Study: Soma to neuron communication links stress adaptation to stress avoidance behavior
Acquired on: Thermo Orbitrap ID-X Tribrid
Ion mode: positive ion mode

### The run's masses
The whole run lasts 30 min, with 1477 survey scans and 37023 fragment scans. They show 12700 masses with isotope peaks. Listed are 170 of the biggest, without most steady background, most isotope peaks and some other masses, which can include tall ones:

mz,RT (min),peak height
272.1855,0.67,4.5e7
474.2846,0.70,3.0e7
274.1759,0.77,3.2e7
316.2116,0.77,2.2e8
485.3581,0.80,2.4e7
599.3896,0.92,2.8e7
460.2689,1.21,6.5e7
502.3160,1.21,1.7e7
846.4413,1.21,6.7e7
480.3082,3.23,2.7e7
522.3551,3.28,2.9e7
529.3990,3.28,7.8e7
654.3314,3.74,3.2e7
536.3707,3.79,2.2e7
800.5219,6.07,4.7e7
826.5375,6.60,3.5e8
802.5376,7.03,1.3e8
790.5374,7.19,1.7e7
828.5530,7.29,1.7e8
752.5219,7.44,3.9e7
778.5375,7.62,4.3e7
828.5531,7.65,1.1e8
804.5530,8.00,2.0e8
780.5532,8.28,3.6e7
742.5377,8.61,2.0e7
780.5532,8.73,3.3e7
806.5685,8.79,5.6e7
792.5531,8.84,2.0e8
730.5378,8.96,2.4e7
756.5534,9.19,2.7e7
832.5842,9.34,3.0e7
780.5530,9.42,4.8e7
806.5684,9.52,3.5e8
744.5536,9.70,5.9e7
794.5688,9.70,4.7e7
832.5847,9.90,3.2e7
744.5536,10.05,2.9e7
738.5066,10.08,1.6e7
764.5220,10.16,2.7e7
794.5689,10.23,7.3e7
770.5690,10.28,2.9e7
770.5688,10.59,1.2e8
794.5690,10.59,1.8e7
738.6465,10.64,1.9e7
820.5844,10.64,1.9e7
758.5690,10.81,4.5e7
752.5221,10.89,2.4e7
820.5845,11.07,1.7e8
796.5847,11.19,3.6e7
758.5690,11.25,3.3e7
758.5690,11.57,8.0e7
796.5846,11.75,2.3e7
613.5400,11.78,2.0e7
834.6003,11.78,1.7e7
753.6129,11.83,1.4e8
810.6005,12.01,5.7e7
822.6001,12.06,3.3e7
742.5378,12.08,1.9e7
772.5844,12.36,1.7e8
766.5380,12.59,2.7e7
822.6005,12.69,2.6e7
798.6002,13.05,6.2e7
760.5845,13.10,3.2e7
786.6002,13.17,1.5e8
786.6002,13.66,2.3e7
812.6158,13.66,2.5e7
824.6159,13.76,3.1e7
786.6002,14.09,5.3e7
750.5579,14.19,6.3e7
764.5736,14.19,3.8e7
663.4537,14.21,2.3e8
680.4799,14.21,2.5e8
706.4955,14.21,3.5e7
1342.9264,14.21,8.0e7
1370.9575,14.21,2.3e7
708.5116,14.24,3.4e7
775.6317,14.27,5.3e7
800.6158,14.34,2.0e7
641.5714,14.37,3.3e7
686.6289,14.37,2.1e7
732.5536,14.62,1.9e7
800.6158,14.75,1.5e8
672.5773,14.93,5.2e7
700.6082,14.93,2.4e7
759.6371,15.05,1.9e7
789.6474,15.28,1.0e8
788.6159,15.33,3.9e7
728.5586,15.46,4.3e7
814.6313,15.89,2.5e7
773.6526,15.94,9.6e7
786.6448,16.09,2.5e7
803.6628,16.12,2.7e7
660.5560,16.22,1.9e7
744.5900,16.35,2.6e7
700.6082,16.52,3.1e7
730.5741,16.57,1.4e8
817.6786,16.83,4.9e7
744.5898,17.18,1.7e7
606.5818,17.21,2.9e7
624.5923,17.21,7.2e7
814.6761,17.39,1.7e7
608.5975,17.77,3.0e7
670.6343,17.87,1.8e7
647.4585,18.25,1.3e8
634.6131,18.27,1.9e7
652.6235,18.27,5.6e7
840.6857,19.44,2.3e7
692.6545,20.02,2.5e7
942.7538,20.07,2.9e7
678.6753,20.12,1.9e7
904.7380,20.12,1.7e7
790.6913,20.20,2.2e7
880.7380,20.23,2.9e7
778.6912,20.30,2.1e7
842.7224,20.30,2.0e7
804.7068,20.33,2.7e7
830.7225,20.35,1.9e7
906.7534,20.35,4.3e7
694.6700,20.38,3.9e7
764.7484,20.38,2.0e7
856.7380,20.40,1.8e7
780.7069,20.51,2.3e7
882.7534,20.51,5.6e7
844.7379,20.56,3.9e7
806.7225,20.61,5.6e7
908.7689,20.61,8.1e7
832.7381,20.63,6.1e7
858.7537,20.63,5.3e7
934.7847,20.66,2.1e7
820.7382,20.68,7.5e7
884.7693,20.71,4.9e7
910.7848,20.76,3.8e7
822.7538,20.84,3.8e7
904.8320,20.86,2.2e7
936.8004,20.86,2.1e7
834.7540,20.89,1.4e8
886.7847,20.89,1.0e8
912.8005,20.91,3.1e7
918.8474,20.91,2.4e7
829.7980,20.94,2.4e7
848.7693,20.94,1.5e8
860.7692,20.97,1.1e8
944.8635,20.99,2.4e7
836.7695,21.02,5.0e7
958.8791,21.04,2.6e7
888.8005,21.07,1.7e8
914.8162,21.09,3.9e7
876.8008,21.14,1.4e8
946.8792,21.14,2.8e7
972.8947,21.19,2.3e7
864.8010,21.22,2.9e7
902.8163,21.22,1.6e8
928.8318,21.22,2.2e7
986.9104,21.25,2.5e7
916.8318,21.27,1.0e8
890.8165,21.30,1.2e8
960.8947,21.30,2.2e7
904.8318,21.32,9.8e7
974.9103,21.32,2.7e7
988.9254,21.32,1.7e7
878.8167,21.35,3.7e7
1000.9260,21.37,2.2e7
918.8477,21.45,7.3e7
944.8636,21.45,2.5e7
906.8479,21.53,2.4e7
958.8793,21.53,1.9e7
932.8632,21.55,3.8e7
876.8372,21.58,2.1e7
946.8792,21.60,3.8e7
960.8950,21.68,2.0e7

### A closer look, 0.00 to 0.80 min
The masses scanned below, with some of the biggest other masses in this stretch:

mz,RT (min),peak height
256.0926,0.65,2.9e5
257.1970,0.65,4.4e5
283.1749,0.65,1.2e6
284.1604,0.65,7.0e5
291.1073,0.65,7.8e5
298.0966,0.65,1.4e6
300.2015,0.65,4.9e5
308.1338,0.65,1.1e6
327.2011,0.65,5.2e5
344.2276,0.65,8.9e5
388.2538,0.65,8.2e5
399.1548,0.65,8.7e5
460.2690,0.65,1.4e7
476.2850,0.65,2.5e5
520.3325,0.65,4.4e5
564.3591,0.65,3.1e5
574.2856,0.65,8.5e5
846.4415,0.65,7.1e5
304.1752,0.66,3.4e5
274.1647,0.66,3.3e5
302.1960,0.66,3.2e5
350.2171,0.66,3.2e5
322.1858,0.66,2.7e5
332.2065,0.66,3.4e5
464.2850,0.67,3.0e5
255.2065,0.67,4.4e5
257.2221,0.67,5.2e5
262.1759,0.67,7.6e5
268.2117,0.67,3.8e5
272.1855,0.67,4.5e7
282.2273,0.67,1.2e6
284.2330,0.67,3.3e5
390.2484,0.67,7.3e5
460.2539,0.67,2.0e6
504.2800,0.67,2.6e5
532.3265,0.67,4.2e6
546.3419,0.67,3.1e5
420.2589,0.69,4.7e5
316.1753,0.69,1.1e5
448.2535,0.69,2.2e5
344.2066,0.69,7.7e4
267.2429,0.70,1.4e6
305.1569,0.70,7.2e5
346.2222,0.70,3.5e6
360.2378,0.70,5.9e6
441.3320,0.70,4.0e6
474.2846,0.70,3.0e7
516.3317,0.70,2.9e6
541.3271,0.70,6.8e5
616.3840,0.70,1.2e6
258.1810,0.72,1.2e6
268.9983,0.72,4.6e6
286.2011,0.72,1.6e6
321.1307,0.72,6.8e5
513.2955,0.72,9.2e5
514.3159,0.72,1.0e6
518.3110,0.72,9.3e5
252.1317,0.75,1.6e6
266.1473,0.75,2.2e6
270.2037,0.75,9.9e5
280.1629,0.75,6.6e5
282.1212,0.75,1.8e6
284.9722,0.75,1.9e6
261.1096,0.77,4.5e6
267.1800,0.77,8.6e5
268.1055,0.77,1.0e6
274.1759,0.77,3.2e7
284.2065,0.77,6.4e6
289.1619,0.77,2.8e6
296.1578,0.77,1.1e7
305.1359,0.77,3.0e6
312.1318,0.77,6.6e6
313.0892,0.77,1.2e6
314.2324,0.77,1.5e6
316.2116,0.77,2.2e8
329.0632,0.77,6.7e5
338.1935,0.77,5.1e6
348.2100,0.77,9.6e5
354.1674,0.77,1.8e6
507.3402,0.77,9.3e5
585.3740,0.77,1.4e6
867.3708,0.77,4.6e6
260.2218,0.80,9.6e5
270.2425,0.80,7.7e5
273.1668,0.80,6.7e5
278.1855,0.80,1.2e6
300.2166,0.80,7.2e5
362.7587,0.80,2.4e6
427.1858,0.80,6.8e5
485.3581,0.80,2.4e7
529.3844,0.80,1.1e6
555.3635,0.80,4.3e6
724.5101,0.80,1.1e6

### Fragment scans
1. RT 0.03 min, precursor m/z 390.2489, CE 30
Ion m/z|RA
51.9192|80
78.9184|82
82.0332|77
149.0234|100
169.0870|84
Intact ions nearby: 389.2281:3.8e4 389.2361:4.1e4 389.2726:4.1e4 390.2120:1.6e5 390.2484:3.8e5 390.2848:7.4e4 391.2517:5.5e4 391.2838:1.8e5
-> Tentative composition C19H36NO7+. A better scan would help confirm this. Some main peaks are unassigned, so the spectrum may be mixed.

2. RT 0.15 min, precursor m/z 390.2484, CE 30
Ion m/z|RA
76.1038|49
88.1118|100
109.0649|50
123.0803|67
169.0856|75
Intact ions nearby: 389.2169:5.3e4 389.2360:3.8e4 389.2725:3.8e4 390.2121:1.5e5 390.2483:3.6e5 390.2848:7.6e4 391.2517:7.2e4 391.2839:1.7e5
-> Tentative composition C19H36NO7+. (p = 0.87).
Annotated peaks:
- 169.0856 C9H13O3+
- 123.0803 C8H11O+
- 109.0649 C7H9O+
- 88.1118 C5H14N+

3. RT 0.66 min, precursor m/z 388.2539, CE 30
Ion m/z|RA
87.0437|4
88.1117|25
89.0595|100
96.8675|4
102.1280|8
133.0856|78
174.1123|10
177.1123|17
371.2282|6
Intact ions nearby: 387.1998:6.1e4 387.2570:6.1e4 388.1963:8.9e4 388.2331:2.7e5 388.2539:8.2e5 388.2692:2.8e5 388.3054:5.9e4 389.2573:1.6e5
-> Composition C16H38NO9+; not identified further. (p = 1.00). Class: Organooxygen compounds.
Annotated peaks:
- 177.1123 C8H17O4+
- 174.1123 C8H16NO3+
- 133.0856 C6H13O3+
- 89.0595 C4H9O2+
- 87.0437 C4H7O2+

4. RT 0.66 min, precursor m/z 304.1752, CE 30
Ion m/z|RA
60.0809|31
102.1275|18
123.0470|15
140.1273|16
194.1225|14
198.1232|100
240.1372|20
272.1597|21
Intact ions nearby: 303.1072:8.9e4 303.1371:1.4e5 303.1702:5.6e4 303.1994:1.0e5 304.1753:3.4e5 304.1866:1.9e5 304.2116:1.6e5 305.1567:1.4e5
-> By mass alone: 102.1275 C6H16N+, 60.0809 C3H10N+. The spectrum may be mixed.

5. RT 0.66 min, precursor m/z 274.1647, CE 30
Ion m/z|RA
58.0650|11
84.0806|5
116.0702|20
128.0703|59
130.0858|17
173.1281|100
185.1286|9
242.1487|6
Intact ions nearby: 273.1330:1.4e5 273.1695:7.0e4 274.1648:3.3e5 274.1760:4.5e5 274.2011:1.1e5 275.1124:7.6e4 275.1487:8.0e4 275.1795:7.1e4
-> By mass alone: 130.0858 C6H12NO2+, 128.0703 C6H10NO2+, 116.0702 C5H10NO2+, 84.0806 C5H10N+, 58.0650 C3H8N+. The spectrum may be mixed.

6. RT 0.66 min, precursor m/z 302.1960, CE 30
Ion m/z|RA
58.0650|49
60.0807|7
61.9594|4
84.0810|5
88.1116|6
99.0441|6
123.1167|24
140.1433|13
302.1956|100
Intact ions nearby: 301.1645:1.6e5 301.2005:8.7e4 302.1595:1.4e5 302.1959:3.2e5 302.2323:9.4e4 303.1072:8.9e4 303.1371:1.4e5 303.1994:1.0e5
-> Likely formula C15H27NO5 ([M+H]+, ion C15H28NO5+). (p = 0.94). Class: Fatty Acyls.
Possible structures for C15H27NO5 [M+H]+ (probability):
- CC1(C)CC(OC(=O)CCC(=O)OCCO)CC(C)(C)N1, p=0.45
- CC1(C)CC(OCCOC(=O)CCC(=O)O)CC(C)(C)N1 (in silico), p=0.03
- something else, p=0.52
Annotated peaks:
- 302.1956 C15H28NO5+ precursor
- 140.1433 C9H18N+ (loss of C6H10O5)
- 123.1167 C9H15+ (loss of C6H13NO5)
- 99.0441 C5H7O2+
- 88.1116 C5H14N+
- 84.0810 C5H10N+
- 60.0807 C3H10N+
- 58.0650 C3H8N+

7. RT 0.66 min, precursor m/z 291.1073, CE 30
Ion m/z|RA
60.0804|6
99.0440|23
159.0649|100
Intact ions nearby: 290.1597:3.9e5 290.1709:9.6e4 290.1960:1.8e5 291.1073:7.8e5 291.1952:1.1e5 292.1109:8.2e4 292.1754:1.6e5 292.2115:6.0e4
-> Composition C12H19O8+; not identified further. (p = 0.91).
Annotated peaks:
- 159.0649 C7H11O4+ (loss of C5H8O4)
- 99.0440 C5H7O2+ (loss of C7H12O6)

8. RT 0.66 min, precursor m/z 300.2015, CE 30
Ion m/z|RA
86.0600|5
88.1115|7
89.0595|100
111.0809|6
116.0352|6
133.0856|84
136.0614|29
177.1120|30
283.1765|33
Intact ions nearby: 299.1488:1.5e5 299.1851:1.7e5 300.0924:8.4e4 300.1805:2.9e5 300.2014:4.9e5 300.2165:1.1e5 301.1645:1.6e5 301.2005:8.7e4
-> [M+NH4]+ of C12H26O7: Hexaethylene glycol, OCCOCCOCCOCCOCCOCCO. (p = 0.92). Class: Organooxygen compounds.
Possible structures for C12H26O7 [M+NH4]+ (probability):
- Hexaethylene glycol, OCCOCCOCCOCCOCCOCCO, p=0.92
- something else, p=0.08
Annotated peaks:
- 133.0856 C6H13O3+
- 111.0809 C7H11O+
- 89.0595 C4H9O2+

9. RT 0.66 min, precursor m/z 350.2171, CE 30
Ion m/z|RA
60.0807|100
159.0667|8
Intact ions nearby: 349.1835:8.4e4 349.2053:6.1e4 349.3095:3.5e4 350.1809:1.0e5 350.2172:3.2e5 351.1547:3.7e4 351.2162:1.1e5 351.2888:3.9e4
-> Tentative composition C16H32NO7+. A better scan would help confirm this. (p = 0.87).
Annotated peaks:
- 60.0807 C3H10N+

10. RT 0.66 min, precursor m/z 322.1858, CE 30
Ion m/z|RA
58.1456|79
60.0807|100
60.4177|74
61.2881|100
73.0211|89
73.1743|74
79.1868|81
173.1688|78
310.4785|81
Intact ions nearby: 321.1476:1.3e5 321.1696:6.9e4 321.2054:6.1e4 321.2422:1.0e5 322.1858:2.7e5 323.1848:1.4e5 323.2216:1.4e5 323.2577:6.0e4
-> Tentative composition C14H28NO7+. A better scan would help confirm this. Some main peaks are unassigned, so the spectrum may be mixed.

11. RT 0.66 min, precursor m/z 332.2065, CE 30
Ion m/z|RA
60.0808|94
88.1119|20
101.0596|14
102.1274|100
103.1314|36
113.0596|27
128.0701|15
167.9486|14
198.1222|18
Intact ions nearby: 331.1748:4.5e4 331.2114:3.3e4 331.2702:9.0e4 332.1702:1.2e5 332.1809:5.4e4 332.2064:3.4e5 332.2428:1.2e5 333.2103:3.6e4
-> Tentative composition C16H30NO6+. A better scan would help confirm this. (p = 0.88).
Annotated peaks:
- 128.0701 C6H10NO2+
- 113.0596 C6H9O2+
- 102.1274 C6H16N+
- 101.0596 C5H9O2+
- 88.1119 C5H14N+
- 60.0808 C3H10N+

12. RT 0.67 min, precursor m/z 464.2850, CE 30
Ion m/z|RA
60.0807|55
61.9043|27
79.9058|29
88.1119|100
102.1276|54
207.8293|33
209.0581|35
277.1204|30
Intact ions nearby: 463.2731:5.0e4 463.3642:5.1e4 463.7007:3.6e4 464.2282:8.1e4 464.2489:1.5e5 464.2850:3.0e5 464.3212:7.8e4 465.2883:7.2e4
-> Tentative composition C22H42NO9+. A better scan would help confirm this. (p = 0.74) The spectrum may be mixed.

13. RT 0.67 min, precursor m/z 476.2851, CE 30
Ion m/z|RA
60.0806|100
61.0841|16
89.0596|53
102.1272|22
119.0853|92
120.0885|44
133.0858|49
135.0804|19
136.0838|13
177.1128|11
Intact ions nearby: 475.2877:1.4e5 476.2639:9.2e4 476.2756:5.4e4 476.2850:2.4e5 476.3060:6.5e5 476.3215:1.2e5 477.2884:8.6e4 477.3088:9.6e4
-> Tentative composition C23H42NO9+. The call may need more than this one scan. (p = 0.68) The spectrum may be mixed.
Annotated peaks:
- 135.0804 C9H11O+
- 133.0858 C6H13O3+
- 119.0853 C9H11+
- 89.0596 C4H9O2+

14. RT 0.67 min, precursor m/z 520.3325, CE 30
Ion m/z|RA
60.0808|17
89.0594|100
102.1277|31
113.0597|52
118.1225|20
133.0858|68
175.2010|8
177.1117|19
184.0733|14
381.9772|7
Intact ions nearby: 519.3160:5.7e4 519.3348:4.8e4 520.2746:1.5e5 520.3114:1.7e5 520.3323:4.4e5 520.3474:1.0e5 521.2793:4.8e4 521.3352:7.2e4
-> Tentative composition C22H50NO12+. (p = 0.79). Class: Organooxygen compounds.
Annotated peaks:
- 177.1117 C8H17O4+
- 133.0858 C6H13O3+
- 113.0597 C6H9O2+
- 89.0594 C4H9O2+

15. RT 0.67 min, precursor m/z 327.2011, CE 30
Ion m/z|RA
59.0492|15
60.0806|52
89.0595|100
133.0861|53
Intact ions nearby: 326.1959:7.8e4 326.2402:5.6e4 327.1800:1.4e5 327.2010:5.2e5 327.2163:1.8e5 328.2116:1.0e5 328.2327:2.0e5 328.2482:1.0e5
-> Likely heptaethylene glycol, OCCOCCOCCOCCOCCOCCOCCO (C14H30O8, [M+H]+). (p = 0.73). Class: Organooxygen compounds.
Possible structures for C14H30O8 [M+H]+ (probability):
- heptaethylene glycol, OCCOCCOCCOCCOCCOCCOCCO, p=0.73
- something else, p=0.27
Annotated peaks:
- 133.0861 C6H13O3+ (loss of C8H18O5)
- 89.0595 C4H9O2+
- 59.0492 C3H7O+

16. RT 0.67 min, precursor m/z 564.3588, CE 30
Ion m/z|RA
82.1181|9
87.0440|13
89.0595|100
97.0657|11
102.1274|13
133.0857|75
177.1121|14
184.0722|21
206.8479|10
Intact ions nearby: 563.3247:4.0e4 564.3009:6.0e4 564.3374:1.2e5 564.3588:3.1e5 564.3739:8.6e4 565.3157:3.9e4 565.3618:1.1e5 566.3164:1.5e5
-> [M+NH4]+ of C24H50O13: dodecaethylene glycol, OCCOCCOCCOCCOCCOCCOCCOCCOCCOCCOCCOCCO. (p = 0.94). Class: Organooxygen compounds.
Possible structures for C24H50O13 [M+NH4]+ (probability):
- dodecaethylene glycol, OCCOCCOCCOCCOCCOCCOCCOCCOCCOCCOCCOCCO, p=0.94
- something else, p=0.06
Annotated peaks:
- 177.1121 C8H17O4+
- 133.0857 C6H13O3+
- 89.0595 C4H9O2+
- 87.0440 C4H7O2+

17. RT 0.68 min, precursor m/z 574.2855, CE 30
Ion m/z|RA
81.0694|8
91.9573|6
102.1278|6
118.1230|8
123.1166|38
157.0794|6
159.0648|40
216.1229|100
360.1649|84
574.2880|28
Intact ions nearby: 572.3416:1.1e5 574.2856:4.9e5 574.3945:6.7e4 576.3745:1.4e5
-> Tentative composition C27H44NO12+. (p = 0.78).
Annotated peaks:
- 574.2880 C27H44NO12+ precursor
- 360.1649 C16H26NO8+
- 216.1229 C10H18NO4+
- 159.0648 C7H11O4+
- 123.1166 C9H15+
- 118.1230 C6H16NO+
- 102.1278 C6H16N+
- 81.0694 C6H9+

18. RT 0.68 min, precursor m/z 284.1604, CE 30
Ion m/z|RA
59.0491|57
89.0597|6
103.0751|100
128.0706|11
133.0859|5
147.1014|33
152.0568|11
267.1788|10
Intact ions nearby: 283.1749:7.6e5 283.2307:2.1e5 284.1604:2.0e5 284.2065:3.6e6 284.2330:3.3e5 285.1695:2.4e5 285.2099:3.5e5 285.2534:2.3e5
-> By mass alone: 147.1014 C7H15O3+, 128.0706 C6H10NO2+, 103.0751 C5H11O2+, 89.0597 C4H9O2+, 59.0491 C3H7O+. The spectrum may be mixed.

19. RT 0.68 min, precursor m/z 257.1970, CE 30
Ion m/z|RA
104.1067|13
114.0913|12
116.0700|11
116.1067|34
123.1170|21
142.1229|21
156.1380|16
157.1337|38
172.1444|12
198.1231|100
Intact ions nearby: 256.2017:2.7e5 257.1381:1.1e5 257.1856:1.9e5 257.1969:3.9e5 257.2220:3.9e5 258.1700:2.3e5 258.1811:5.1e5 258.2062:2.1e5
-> Likely formula C12H24N4O2 ([M+H]+, ion C12H25N4O2+). (p = 0.72) The spectrum may be mixed.
Annotated peaks:
- 198.1231 C9H16N3O2+ (loss of C3H9N)
- 172.1444 C8H18N3O+ (loss of C4H7NO)
- 157.1337 C8H17N2O+ (loss of C4H8N2O)
- 156.1380 C9H18NO+ (loss of C3H7N3O)
- 142.1229 C8H16NO+ (loss of C4H9N3O)
- 123.1170 C9H15+ (loss of C3H10N4O2)
- 116.1067 C6H14NO+ (loss of C6H11N3O)
- 116.0700 C5H10NO2+ (loss of C7H15N3)
- 114.0913 C6H12NO+ (loss of C6H13N3O)
- 104.1067 C5H14NO+ (loss of C7H11N3O)

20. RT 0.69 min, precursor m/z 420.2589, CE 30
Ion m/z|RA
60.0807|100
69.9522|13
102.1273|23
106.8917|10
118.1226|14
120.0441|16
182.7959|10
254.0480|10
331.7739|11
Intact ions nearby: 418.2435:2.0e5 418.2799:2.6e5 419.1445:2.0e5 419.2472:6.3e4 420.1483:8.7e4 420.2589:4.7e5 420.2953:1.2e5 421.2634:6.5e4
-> Tentative composition C20H38NO8+. A better scan would help confirm this. (p = 0.89).
Annotated peaks:
- 120.0441 C7H6NO+
- 118.1226 C6H16NO+
- 102.1273 C6H16N+
- 60.0807 C3H10N+

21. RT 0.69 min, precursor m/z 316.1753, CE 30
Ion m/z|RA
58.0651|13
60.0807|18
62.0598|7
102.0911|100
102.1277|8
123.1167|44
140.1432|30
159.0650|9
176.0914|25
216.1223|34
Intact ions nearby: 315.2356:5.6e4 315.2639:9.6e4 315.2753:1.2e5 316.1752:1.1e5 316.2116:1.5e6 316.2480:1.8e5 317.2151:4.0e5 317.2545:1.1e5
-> Tentative composition C15H26NO6+. (p = 0.85) The spectrum may be mixed.
Annotated peaks:
- 216.1223 C10H18NO4+ (loss of C5H8O2)
- 176.0914 C7H14NO4+ (loss of C8H12O2)
- 159.0650 C7H11O4+ (loss of C8H15NO2)
- 140.1432 C9H18N+ (loss of C6H8O6)
- 123.1167 C9H15+ (loss of C6H11NO6)
- 102.1277 C6H16N+
- 102.0911 C5H12NO+
- 62.0598 C2H8NO+
- 60.0807 C3H10N+
- 58.0651 C3H8N+

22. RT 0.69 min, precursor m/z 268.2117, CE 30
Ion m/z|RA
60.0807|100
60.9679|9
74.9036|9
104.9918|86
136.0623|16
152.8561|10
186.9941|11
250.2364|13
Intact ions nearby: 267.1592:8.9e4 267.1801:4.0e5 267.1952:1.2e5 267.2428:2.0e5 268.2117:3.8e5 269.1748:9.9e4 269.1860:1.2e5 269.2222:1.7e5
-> Composition C12H30NO5+; not identified further. A better scan would help confirm this.

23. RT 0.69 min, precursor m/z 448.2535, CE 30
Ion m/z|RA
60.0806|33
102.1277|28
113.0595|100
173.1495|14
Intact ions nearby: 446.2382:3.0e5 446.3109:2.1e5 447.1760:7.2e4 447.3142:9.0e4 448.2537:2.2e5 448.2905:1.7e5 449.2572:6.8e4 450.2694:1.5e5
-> Tentative composition C21H38NO9+. This ion alone may not settle the call. (p = 0.76).
Annotated peaks:
- 113.0595 C6H9O2+
- 102.1277 C6H16N+
- 60.0806 C3H10N+

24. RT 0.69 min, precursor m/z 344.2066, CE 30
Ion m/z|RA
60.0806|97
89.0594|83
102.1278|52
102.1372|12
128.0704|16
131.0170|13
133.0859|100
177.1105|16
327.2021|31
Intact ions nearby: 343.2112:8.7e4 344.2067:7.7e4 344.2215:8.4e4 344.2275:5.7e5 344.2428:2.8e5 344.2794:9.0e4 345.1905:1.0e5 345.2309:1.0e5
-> Tentative composition C17H30NO6+. (p = 0.87) The spectrum may be mixed.
Annotated peaks:
- 133.0859 C6H13O3+
- 128.0704 C6H10NO2+
- 102.1278 C6H16N+
- 89.0594 C4H9O2+
- 60.0806 C3H10N+

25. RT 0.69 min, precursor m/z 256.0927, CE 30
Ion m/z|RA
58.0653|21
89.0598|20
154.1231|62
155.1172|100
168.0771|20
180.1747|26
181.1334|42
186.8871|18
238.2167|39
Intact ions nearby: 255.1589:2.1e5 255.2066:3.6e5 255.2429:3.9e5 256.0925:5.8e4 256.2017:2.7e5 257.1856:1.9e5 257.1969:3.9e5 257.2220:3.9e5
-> Composition C10H14N3O5+; not identified further. A better scan would help confirm this. The spectrum may be mixed.

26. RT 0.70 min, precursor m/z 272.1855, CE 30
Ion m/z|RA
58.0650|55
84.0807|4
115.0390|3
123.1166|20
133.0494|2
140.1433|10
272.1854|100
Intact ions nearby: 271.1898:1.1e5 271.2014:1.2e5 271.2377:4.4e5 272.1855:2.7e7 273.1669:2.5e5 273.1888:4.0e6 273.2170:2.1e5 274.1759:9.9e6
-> Composition C14H26NO4+; not identified further. (p = 1.00). Class: Fatty Acyls.
Annotated peaks:
- 272.1854 C14H26NO4+ precursor
- 140.1433 C9H18N+ (loss of C5H8O4)
- 133.0494 C5H9O4+ (loss of C9H17N)
- 123.1166 C9H15+ (loss of C5H11NO4)
- 115.0390 C5H7O3+ (loss of C9H19NO)
- 84.0807 C5H10N+ (loss of C9H16O4)
- 58.0650 C3H8N+

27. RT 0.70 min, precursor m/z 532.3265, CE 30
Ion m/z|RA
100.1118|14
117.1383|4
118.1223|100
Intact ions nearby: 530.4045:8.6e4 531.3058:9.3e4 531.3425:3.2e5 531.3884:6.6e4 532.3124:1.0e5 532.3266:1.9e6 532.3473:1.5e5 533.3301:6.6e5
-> Tentative composition C30H46NO7+. This ion alone may not settle the call. (p = 0.60).
Annotated peaks:
- 118.1223 C6H16NO+
- 100.1118 C6H14N+

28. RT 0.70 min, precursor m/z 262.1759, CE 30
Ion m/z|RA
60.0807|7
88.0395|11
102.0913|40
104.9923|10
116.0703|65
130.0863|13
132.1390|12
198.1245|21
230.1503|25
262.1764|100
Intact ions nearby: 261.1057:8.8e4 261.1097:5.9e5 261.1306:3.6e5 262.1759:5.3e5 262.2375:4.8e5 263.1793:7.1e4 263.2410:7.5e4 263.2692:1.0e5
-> Tentative composition C11H24N3O4+. (p = 0.81).
Annotated peaks:
- 262.1764 C11H24N3O4+ precursor
- 230.1503 C10H20N3O3+ (loss of CH4O)
- 132.1390 C7H18NO+ (loss of C4H6N2O3)
- 130.0863 C6H12NO2+ (loss of C5H12N2O2)
- 116.0703 C5H10NO2+ (loss of C6H14N2O2)
- 102.0913 C5H12NO+ (loss of C6H12N2O3)
- 88.0395 C3H6NO2+ (loss of C8H18N2O2)
- 60.0807 C3H10N+

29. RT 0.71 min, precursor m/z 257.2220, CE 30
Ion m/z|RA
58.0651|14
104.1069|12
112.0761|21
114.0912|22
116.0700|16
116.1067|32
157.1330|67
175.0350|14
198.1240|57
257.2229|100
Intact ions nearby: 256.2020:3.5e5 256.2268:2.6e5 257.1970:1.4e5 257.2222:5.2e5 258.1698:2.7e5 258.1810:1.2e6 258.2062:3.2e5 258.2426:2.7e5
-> Composition C14H29N2O2+; not identified further. (p = 0.91).
Annotated peaks:
- 257.2229 C14H29N2O2+ precursor
- 157.1330 C8H17N2O+ (loss of C6H12O)
- 116.1067 C6H14NO+ (loss of C8H15NO)
- 116.0700 C5H10NO2+ (loss of C9H19N)
- 114.0912 C6H12NO+ (loss of C8H17NO)
- 112.0761 C6H10NO+ (loss of C8H19NO)
- 104.1069 C5H14NO+ (loss of C9H15NO)
- 58.0651 C3H8N+ (loss of C11H21NO2)

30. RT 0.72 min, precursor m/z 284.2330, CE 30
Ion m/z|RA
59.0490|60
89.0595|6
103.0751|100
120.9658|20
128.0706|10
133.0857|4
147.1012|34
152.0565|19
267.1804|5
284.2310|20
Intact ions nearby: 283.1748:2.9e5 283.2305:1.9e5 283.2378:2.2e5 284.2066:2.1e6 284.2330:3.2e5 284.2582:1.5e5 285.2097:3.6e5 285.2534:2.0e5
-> By mass alone: 128.0706 C6H10NO2+, 103.0751 C5H11O2+, 89.0595 C4H9O2+, 59.0490 C3H7O+. The spectrum may be mixed.

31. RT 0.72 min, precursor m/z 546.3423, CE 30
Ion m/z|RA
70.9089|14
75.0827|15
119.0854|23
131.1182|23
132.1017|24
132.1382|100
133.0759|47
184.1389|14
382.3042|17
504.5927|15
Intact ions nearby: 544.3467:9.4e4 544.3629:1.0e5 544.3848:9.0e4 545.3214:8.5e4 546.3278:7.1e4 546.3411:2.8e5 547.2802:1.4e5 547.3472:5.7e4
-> By mass alone: 133.0759 C8H9N2+, 132.1382 C7H18NO+, 132.1017 C6H14NO2+, 119.0854 C9H11+.

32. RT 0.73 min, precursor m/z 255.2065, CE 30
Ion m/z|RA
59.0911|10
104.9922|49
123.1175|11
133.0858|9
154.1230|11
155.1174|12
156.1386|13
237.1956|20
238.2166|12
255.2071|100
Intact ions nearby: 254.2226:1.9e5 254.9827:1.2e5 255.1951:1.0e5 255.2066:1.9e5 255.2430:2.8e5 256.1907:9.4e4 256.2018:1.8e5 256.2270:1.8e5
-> Neutral losses: H2O to 237.1956. By mass alone: 155.1174 C8H15N2O+. The spectrum may be mixed.

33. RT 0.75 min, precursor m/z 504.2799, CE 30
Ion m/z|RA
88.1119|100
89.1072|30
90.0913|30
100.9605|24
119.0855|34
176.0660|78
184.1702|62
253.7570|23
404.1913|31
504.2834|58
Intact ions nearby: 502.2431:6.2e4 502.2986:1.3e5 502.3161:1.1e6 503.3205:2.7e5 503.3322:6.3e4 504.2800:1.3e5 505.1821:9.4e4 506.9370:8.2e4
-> By mass alone: 119.0855 C9H11+, 90.0913 C4H12NO+, 89.1072 C4H13N2+, 88.1119 C5H14N+.

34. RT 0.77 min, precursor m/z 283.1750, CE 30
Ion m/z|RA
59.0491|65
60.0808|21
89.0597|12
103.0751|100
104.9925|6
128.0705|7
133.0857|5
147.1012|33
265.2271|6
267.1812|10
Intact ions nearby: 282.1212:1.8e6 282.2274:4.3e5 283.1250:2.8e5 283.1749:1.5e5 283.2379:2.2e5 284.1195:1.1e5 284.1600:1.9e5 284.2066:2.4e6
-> Elutes with scan 8, and together they fit one molecule, C12H26O7, as [M+NH4]+ there and [M+H]+ here. The ion is then C12H27O7+.
Possible structures for C12H26O7 [M+H]+ (probability):
- COCCOCCOCCOCCOCCOCO, p=0.34
- COCCOCCOCCOCCOCC(O)CO, p=0.08
- something else, p=0.58
Annotated peaks:
- 147.1012 C7H15O3+ (loss of C5H12O4)
- 133.0857 C6H13O3+ (loss of C6H14O4)
- 103.0751 C5H11O2+ (loss of C7H16O5)
- 89.0597 C4H9O2+ (loss of C8H18O5)
- 59.0491 C3H7O+

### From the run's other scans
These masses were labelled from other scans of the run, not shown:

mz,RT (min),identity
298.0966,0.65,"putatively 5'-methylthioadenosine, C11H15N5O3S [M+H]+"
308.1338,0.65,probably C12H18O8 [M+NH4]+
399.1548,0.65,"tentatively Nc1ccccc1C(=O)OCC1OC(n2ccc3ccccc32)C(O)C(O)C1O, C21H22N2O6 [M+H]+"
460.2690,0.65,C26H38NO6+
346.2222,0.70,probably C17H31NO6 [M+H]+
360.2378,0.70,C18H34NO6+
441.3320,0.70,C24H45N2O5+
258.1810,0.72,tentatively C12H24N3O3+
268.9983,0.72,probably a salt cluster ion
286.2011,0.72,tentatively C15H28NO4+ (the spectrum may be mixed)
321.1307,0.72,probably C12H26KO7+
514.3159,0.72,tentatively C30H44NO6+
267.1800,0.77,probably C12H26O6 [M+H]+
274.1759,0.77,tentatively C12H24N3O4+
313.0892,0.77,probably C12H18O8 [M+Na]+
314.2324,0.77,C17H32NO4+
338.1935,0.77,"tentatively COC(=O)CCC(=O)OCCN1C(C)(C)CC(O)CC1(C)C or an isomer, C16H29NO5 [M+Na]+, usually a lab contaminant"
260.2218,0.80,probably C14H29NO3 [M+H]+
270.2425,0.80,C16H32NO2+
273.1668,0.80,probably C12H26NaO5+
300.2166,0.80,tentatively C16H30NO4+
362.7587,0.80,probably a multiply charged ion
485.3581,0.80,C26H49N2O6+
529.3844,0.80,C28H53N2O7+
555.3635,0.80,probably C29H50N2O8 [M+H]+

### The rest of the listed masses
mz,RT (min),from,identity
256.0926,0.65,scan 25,probably C10H14N3O5+ (the spectrum may be mixed)
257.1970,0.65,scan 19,probably C12H24N4O2 [M+H]+ (the spectrum may be mixed)
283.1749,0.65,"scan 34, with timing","probably [M+H]+ of the molecule that gives 300.2015 (Hexaethylene glycol), usually a lab contaminant"
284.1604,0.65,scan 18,unassigned
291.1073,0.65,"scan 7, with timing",probably [M+H]+ of the molecule that gives 308.1338 (C12H18O8)
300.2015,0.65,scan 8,"Hexaethylene glycol, C12H26O7 [M+NH4]+, usually a lab contaminant"
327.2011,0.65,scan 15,"likely heptaethylene glycol, C14H30O8 [M+H]+, usually a lab contaminant"
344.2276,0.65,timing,"probably [M+NH4]+ of the molecule that gives 327.2011 (likely heptaethylene glycol), usually a lab contaminant"
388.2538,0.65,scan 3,C16H38NO9+
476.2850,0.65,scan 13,tentatively C23H42NO9+ (the spectrum may be mixed)
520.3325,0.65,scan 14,tentatively C22H50NO12+
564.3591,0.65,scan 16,"dodecaethylene glycol, C24H50O13 [M+NH4]+, usually a lab contaminant"
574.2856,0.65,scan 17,tentatively C27H44NO12+
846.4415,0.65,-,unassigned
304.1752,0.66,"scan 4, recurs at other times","unassigned (perhaps background, or a peak's tail)"
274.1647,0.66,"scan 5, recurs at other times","unassigned (perhaps background, or a peak's tail)"
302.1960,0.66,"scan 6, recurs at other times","probably C15H27NO5 [M+H]+ (perhaps background, or a peak's tail)"
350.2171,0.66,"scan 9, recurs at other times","tentatively C16H32NO7+ (perhaps background, or a peak's tail)"
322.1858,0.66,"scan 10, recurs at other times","tentatively C14H28NO7+ (the spectrum may be mixed) (perhaps background, or a peak's tail)"
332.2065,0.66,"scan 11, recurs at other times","tentatively C16H30NO6+ (perhaps background, or a peak's tail)"
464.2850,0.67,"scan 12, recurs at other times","tentatively C22H42NO9+ (the spectrum may be mixed) (perhaps background, or a peak's tail)"
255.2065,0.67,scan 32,unassigned
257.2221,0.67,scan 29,C14H29N2O2+
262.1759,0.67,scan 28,tentatively C11H24N3O4+
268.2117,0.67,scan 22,probably C12H30NO5+
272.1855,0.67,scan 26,C14H26NO4+
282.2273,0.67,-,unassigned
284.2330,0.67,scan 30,unassigned
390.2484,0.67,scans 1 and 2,tentatively C19H36NO7+ (the spectrum may be mixed)
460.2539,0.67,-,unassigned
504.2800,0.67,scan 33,unassigned
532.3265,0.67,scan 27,tentatively C30H46NO7+
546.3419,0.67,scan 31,unassigned
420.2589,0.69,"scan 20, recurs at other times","tentatively C20H38NO8+ (perhaps background, or a peak's tail)"
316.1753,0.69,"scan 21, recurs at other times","tentatively C15H26NO6+ (the spectrum may be mixed) (perhaps background, or a peak's tail)"
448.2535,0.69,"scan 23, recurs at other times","tentatively C21H38NO9+ (perhaps background, or a peak's tail)"
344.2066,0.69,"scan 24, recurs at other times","tentatively C17H30NO6+ (the spectrum may be mixed) (perhaps background, or a peak's tail)"
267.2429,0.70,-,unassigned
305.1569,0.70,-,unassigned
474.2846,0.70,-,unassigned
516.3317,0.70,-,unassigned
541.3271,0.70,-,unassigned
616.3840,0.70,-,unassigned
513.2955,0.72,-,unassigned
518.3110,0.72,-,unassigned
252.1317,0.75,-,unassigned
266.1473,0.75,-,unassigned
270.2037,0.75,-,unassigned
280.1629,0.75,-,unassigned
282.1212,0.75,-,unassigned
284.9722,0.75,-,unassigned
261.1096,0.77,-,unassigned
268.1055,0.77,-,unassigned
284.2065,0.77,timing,probably [M+NH4]+ of the molecule that gives 267.1800 (C12H26O6)
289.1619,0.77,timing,probably [M+Na]+ of the molecule that gives 267.1800 (C12H26O6)
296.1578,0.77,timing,probably [M+Na]+ of the molecule that gives 274.1759 (tentatively C12H23N3O4)
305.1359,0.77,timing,probably [M+K]+ of the molecule that gives 267.1800 (C12H26O6)
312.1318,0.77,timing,probably [M+K]+ of the molecule that gives 274.1759 (tentatively C12H23N3O4)
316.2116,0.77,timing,"probably [M+H]+ of the molecule that gives 338.1935 (tentatively COC(=O)CCC(=O)OCCN1C(C)(C)CC(O)CC1(C)C or an isomer), usually a lab contaminant"
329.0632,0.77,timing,probably [M+K]+ of the molecule that gives 313.0892 (C12H18O8)
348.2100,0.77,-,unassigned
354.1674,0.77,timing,"probably [M+K]+ of the molecule that gives 338.1935 (tentatively COC(=O)CCC(=O)OCCN1C(C)(C)CC(O)CC1(C)C or an isomer), usually a lab contaminant"
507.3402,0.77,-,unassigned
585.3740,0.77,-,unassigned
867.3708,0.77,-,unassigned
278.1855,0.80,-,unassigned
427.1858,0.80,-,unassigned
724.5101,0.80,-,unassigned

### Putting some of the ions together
- At 0.65 min, 2 masses probably come from one molecule, likely heptaethylene glycol (C14H30O8), usually a lab contaminant: 327.2011 [M+H]+ and 344.2276 [M+NH4]+.
- At 0.65 min, 2 masses probably come from one molecule, Hexaethylene glycol (C12H26O7), usually a lab contaminant: 300.2015 [M+NH4]+ and 283.1749 [M+H]+.
- At 0.65 min, 2 masses probably come from one molecule, C12H18O8: 308.1338 [M+NH4]+ and 291.1073 [M+H]+.
- At 0.77 min, 3 masses probably come from one molecule, tentatively COC(=O)CCC(=O)OCCN1C(C)(C)CC(O)CC1(C)C or an isomer (C16H29NO5), usually a lab contaminant: 338.1935 [M+Na]+, 316.2116 [M+H]+ and 354.1674 [M+K]+.
- At 0.77 min, 2 masses probably come from one molecule, C12H18O8: 313.0892 [M+Na]+ and 329.0632 [M+K]+.
- At 0.77 min, 4 masses probably come from one molecule, C12H26O6: 267.1800 [M+H]+, 289.1619 [M+Na]+, 284.2065 [M+NH4]+ and 305.1359 [M+K]+.
- At 0.77 min, 3 masses probably come from one molecule, C12H23N3O4: 274.1759 [M+H]+, 296.1578 [M+Na]+ and 312.1318 [M+K]+.